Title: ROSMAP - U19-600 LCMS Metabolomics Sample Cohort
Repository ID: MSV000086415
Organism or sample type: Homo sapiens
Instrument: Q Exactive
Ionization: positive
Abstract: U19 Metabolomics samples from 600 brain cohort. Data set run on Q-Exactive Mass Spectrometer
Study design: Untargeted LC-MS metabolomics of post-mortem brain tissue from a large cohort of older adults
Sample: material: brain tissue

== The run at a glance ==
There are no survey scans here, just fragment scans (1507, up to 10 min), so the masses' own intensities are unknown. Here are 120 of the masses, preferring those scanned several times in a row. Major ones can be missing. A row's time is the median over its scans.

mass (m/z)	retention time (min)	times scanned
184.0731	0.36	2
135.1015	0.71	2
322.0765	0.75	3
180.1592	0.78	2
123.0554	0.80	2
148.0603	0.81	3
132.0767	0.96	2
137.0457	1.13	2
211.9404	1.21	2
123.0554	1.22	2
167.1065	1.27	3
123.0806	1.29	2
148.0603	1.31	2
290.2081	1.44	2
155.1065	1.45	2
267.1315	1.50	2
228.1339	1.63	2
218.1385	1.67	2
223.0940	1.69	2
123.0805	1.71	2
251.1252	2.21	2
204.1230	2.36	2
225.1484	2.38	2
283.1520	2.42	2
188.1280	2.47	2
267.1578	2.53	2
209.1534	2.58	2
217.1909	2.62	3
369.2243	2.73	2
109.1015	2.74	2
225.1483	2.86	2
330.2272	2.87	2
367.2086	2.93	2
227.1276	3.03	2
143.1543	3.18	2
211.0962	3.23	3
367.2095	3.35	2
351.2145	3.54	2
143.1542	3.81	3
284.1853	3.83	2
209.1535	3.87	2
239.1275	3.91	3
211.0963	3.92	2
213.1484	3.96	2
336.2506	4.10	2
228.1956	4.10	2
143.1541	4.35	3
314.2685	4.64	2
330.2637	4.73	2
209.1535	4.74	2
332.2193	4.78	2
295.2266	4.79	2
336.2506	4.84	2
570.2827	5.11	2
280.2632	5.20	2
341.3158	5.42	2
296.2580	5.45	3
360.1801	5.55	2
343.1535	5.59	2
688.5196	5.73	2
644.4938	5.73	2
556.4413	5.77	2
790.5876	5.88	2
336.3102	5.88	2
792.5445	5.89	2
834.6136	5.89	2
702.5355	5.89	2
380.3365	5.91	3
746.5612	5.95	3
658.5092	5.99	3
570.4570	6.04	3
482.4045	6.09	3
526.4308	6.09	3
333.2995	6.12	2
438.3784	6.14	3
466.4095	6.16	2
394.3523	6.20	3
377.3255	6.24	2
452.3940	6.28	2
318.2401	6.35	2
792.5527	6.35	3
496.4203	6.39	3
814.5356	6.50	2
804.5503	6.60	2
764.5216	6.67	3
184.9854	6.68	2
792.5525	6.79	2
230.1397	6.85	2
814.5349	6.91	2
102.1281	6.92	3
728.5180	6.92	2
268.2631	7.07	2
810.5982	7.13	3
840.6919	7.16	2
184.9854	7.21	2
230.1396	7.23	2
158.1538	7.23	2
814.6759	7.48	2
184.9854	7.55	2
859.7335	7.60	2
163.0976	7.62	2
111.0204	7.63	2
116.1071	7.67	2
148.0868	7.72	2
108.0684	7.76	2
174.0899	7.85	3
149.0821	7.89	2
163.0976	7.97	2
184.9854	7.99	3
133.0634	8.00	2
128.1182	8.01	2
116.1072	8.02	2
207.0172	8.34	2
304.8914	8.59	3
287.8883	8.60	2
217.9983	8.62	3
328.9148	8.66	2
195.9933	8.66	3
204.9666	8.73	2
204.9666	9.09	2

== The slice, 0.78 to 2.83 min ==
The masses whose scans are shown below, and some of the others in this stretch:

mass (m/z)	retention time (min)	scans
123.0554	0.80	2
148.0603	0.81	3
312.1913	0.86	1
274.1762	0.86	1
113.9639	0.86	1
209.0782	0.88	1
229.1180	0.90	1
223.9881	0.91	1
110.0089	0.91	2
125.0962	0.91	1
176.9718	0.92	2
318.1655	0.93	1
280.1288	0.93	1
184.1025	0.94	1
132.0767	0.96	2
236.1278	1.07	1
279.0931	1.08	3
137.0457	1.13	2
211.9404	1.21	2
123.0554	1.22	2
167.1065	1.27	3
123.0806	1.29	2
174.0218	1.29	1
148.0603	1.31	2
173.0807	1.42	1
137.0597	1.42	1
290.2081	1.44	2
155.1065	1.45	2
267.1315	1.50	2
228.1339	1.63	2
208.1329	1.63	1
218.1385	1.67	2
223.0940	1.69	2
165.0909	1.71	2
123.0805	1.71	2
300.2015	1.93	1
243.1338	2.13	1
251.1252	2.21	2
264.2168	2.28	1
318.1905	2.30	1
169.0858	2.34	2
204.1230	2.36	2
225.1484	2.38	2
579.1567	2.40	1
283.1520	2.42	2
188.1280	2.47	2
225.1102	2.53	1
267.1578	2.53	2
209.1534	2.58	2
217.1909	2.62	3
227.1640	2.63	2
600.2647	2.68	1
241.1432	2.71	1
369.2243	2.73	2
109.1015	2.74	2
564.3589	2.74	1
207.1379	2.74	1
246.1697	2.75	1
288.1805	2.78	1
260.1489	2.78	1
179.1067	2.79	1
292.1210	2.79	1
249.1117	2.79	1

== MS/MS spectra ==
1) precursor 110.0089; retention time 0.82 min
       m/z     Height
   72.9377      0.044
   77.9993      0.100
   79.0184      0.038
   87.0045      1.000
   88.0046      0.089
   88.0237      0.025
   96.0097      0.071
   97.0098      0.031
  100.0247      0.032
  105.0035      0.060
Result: Likely magnesium adduct ion: MgC3H4NO2+.

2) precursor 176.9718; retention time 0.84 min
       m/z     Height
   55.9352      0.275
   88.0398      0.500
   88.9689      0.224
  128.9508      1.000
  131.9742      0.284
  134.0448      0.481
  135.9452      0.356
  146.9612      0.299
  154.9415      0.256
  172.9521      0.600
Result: Likely inorganic or metal-containing ion.

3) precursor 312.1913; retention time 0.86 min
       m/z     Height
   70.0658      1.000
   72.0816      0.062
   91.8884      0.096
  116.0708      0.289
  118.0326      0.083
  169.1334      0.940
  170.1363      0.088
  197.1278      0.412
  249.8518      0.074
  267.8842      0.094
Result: [M+H]+ of C15H25N3O4; a weak lead is Pro-Val-Pro, CC(C)C(NC(=O)C1CCCN1)C(=O)N1CCCC1C(=O)O or something close to it. Likely class: Carboxylic acids and derivatives.
Peak formulas, by exact mass:
  169.1334: C9H17N2O+
  116.0708: C5H10NO2+
  72.0816: C4H10N+
  70.0658: C4H8N+

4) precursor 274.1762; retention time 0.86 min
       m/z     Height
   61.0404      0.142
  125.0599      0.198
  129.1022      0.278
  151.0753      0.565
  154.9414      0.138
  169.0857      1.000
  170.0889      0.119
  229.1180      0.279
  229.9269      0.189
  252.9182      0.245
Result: Ion C12H24N3O4+, likely [M+H]+ of C12H23N3O4; structure open. This scan alone may not settle the call.
Peak formulas, by exact mass:
  229.1180: C10H17N2O4+
  169.0857: C9H13O3+
  151.0753: C9H11O2+
  129.1022: C6H13N2O+
  125.0599: C7H9O2+
Candidates for C12H23N3O4 [M+H]+, with the chance of each:
  Gly-Val-Val, CC(C)C(NC(=O)C(NC(=O)CN)C(C)C)C(=O)O 0.37
  Val-Gly-Val, CC(C)C(N)C(=O)NCC(=O)NC(C(=O)O)C(C)C 0.04
  not listed 0.59

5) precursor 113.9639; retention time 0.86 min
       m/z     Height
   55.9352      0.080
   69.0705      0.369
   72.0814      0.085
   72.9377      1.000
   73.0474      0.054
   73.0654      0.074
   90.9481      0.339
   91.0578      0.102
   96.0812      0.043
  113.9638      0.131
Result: Likely iron adduct ion: FeC2H4NO+.

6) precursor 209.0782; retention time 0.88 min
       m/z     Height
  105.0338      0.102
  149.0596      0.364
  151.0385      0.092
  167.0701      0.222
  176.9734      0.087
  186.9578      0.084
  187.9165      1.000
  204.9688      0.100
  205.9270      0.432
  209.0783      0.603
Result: Composition C9H14NaO4+; not identified further. Another ion of the same compound would help confirm this. Much of the strong signal is not assigned to this ion.

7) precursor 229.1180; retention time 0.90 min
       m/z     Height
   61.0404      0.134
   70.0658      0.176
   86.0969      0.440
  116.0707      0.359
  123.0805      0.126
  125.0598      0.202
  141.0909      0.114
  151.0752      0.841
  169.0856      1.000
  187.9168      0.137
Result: Ion C10H17N2O4+, likely [M+H]+ of C10H16N2O4; structure open.
Peak formulas, by exact mass:
  169.0856: C9H13O3+
  151.0752: C9H11O2+
  141.0909: C8H13O2+
  125.0598: C7H9O2+
  123.0805: C8H11O+
  116.0707: C5H10NO2+
  86.0969: C5H12N+
  70.0658: C4H8N+

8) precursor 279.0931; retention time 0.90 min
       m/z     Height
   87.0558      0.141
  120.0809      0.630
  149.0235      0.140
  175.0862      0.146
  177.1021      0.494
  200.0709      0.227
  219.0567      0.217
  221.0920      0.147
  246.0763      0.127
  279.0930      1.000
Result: Fragments with one fitting formula: 120.0809 C8H10N+, 87.0558 C3H7N2O+. Commonly read as 120.0809 (phenylalanine immonium), though other structures fit.

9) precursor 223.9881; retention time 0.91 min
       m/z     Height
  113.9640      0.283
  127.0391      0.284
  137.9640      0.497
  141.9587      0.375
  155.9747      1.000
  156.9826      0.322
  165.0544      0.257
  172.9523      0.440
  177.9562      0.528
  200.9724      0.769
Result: Likely inorganic or metal-containing ion.

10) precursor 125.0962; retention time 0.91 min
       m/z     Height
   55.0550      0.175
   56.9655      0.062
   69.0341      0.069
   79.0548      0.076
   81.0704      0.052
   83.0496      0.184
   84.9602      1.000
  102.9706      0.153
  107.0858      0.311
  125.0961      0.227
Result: Ion C8H13O+, likely [M+H]+ of C8H12O; structure open. Much of the strong signal is not assigned to this ion.

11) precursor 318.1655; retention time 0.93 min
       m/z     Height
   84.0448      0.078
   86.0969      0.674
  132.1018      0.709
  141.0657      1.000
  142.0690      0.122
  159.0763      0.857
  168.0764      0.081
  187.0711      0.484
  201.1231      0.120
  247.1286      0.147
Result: [M+H]+ of C13H23N3O6; a weak lead is Gly-Glu-Leu, CC(C)CC(NC(=O)C(CCC(=O)O)NC(=O)CN)C(=O)O or something close to it. Likely class: Carboxylic acids and derivatives.
Peak formulas, by exact mass:
  247.1286: C10H19N2O5+
  201.1231: C9H17N2O3+
  187.0711: C7H11N2O4+
  168.0764: C7H10N3O2+
  159.0763: C6H11N2O3+
  141.0657: C6H9N2O2+
  132.1018: C6H14NO2+
  86.0969: C5H12N+
  84.0448: C4H6NO+
Candidates for C13H23N3O6 [M+H]+, with the chance of each:
  Gly-Glu-Leu, CC(C)CC(NC(=O)C(CCC(=O)O)NC(=O)CN)C(=O)O 0.33
  Gly-Glu-Ile, CCC(C)C(NC(=O)C(CCC(=O)O)NC(=O)CN)C(=O)O 0.09
  not listed 0.58

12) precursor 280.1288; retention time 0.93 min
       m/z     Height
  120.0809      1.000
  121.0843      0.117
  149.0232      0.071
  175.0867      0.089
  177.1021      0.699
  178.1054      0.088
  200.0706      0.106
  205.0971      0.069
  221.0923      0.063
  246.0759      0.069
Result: [M+H]+ of C13H17N3O4; a weak lead is asparaginyl-phenylalanine, NC(=O)CC(N)C(=O)NC(Cc1ccccc1)C(=O)O or something close to it. Likely class: Carboxylic acids and derivatives.
Peak formulas, by exact mass:
  221.0923: C11H13N2O3+
  205.0971: C11H13N2O2+
  200.0706: C12H10NO2+
  177.1021: C10H13N2O+
  175.0867: C10H11N2O+
  149.0232: C8H5O3+
  120.0809: C8H10N+

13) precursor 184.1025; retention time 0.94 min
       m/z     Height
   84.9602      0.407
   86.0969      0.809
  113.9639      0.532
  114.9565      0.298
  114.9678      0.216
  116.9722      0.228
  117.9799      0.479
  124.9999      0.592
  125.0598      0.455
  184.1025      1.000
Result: Unknown.

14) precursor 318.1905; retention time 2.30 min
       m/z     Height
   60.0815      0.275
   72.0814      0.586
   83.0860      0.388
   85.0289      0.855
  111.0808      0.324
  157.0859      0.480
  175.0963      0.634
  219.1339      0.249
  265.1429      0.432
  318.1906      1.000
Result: CAR 8:1;O2, C15H27NO6, [M+H]+; acylcarnitine by its class-specific fragments. The places of the oxygens and of any double bond are not determined.
Peak formulas, by exact mass:
  318.1906: precursor
  175.0963: C8H15O4+
  157.0859: C8H13O3+
  111.0808: C7H11O+
  85.0289: C4H5O2+
  83.0860: C6H11+
  72.0814: C4H10N+
  60.0815: C3H10N+

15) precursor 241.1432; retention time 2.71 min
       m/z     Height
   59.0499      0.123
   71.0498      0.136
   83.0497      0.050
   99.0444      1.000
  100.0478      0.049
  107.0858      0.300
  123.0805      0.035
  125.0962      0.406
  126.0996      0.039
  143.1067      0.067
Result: Composition C13H21O4+; not identified further.
Peak formulas, by exact mass:
  143.1067: C8H15O2+
  125.0962: C8H13O+
  107.0858: C8H11+
  99.0444: C5H7O2+
  83.0497: C5H7O+
  71.0498: C4H7O+
  59.0499: C3H7O+

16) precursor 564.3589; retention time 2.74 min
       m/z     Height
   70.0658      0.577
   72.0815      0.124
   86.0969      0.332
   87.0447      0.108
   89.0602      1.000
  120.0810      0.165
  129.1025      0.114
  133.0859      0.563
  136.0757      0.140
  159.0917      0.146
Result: Composition C24H54NO13+; not identified further.
Peak formulas, by exact mass:
  133.0859: C6H13O3+
  89.0602: C4H9O2+
  87.0447: C4H7O2+

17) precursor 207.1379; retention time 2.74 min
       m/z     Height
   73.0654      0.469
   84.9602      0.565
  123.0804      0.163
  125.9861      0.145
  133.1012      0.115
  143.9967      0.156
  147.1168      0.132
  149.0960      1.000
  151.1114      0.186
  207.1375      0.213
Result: Composition C13H19O2+; not identified further. Possibly formed in the source.
Peak formulas, by exact mass:
  207.1375: precursor
  151.1114: C10H15O+
  149.0960: C10H13O+
  147.1168: C11H15+
  133.1012: C10H13+
  123.0804: C8H11O+
  73.0654: C4H9O+

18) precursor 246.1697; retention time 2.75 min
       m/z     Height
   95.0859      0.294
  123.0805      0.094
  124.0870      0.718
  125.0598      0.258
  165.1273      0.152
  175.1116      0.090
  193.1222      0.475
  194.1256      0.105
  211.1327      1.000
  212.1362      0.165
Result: Ion C12H24NO4+, likely [M+NH4]+ of C12H20O4; structure open.
Peak formulas, by exact mass:
  211.1327: C12H19O3+
  193.1222: C12H17O2+
  175.1116: C12H15O+
  165.1273: C11H17O+
  125.0598: C7H9O2+
  123.0805: C8H11O+
  95.0859: C7H11+

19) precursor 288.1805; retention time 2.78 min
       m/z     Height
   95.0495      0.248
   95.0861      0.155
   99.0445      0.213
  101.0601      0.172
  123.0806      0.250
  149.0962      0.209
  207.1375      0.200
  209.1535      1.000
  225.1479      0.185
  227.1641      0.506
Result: Composition C14H26NO5+; not identified further.
Peak formulas, by exact mass:
  227.1641: C13H23O3+
  209.1535: C13H21O2+
  207.1375: C13H19O2+
  149.0962: C10H13O+
  123.0806: C8H11O+
  101.0601: C5H9O2+
  99.0445: C5H7O2+
  95.0861: C7H11+
  95.0495: C6H7O+

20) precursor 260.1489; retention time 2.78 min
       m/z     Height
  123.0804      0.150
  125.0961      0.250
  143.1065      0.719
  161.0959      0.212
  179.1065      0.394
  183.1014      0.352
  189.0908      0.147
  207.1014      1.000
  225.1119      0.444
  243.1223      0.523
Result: Ion C12H22NO5+, likely [M+NH4]+ of C12H18O5; structure open.
Peak formulas, by exact mass:
  243.1223: C12H19O5+
  225.1119: C12H17O4+
  207.1014: C12H15O3+
  189.0908: C12H13O2+
  183.1014: C10H15O3+
  179.1065: C11H15O2+
  161.0959: C11H13O+
  143.1065: C8H15O2+
  125.0961: C8H13O+
  123.0804: C8H11O+

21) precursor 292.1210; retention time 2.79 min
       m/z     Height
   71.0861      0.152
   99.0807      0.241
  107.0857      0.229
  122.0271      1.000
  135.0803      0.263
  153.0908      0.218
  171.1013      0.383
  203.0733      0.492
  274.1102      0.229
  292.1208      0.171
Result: Ion C12H22NO5S+, likely [M+H]+ of C12H21NO5S; structure open. Likely class: Carboxylic acids and derivatives.
Peak formulas, by exact mass:
  292.1208: precursor
  203.0733: C9H15O3S+
  171.1013: C9H15O3+
  153.0908: C9H13O2+
  135.0803: C9H11O+
  122.0271: C3H8NO2S+
  107.0857: C8H11+
  99.0807: C6H11O+
  71.0861: C5H11+

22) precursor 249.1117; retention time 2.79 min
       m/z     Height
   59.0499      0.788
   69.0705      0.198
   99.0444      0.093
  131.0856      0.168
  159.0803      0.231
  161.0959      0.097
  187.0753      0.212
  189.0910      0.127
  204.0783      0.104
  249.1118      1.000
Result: Composition C14H17O4+; not identified further.
Peak formulas, by exact mass:
  249.1118: precursor
  204.0783: C12H12O3+•
  189.0910: C12H13O2+
  187.0753: C12H11O2+
  161.0959: C11H13O+
  159.0803: C11H11O+
  131.0856: C10H11+
  99.0444: C5H7O2+
  69.0705: C5H9+
  59.0499: C3H7O+

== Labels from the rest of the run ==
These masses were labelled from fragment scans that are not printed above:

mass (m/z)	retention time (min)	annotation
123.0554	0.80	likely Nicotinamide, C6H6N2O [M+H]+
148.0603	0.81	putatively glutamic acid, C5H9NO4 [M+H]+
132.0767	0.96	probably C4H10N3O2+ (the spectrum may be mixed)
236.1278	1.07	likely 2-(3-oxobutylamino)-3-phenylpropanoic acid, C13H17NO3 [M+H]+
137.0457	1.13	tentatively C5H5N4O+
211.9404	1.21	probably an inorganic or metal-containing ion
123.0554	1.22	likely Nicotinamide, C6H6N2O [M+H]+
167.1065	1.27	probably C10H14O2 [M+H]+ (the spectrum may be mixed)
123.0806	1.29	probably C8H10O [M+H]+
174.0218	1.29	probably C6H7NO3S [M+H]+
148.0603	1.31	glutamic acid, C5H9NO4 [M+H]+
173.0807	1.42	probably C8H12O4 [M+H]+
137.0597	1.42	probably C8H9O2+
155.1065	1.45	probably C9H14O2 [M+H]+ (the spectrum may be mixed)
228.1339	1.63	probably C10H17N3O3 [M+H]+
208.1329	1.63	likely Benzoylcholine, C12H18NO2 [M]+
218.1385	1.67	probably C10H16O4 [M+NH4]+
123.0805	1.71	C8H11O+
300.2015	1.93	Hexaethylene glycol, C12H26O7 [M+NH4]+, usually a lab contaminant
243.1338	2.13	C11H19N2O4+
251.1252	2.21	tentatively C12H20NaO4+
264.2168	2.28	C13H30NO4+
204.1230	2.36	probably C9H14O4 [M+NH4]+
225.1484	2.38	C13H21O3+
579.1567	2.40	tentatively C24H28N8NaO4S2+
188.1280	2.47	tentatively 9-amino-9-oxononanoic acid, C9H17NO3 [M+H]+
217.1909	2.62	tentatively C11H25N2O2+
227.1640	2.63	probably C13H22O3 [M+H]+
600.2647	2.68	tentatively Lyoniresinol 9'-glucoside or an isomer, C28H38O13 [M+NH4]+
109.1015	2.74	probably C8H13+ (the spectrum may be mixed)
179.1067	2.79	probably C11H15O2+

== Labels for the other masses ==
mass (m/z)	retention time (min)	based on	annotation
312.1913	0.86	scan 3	tentatively Pro-Val-Pro or an isomer, C15H25N3O4 [M+H]+
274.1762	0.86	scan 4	probably C12H23N3O4 [M+H]+
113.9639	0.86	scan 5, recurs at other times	probably an iron adduct ion (perhaps background, or a peak's tail)
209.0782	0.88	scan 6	probably C9H14NaO4+ (the spectrum may be mixed)
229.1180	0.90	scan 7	probably C10H16N2O4 [M+H]+
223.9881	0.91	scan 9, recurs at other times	probably an inorganic or metal-containing ion (perhaps background, or a peak's tail)
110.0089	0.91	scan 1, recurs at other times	probably a magnesium adduct ion (perhaps background, or a peak's tail)
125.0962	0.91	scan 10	probably C8H12O [M+H]+ (the spectrum may be mixed)
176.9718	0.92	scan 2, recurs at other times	probably an inorganic or metal-containing ion (perhaps background, or a peak's tail)
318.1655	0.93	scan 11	tentatively Gly-Glu-Leu or an isomer, C13H23N3O6 [M+H]+
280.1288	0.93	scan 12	tentatively asparaginyl-phenylalanine or an isomer, C13H17N3O4 [M+H]+
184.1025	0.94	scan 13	unknown
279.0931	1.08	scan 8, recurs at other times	unknown (perhaps background, or a peak's tail)
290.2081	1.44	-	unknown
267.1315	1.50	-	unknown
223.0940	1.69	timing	probably [M+Na]+ of the molecule that gives 218.1385 (C10H16O4)
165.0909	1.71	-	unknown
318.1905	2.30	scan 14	CAR 8:1;O2, C15H27NO6 [M+H]+
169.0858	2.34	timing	probably [M+H-H2O]+ of the molecule that gives 204.1230 (C9H14O4)
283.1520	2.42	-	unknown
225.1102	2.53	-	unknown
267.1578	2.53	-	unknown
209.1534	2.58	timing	probably [M+H-H2O]+ of the molecule that gives 227.1640 (C13H22O3)
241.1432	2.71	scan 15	C13H21O4+
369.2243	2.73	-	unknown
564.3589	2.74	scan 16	C24H54NO13+
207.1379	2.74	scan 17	C13H19O2+
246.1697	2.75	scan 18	probably C12H20O4 [M+NH4]+
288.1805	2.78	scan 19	C14H26NO5+
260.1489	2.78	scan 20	probably C12H18O5 [M+NH4]+
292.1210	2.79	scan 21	probably C12H21NO5S [M+H]+
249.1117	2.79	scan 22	C14H17O4+

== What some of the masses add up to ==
- At 1.67 min, 2 masses probably come from one molecule, C10H16O4: 218.1385 [M+NH4]+ and 223.0940 [M+Na]+.
- At 2.36 min, 2 masses probably come from one molecule, C9H14O4: 204.1230 [M+NH4]+ and 169.0858 [M+H-H2O]+.
- At 2.63 min, 2 masses probably come from one molecule, C13H22O3: 227.1640 [M+H]+ and 209.1534 [M+H-H2O]+.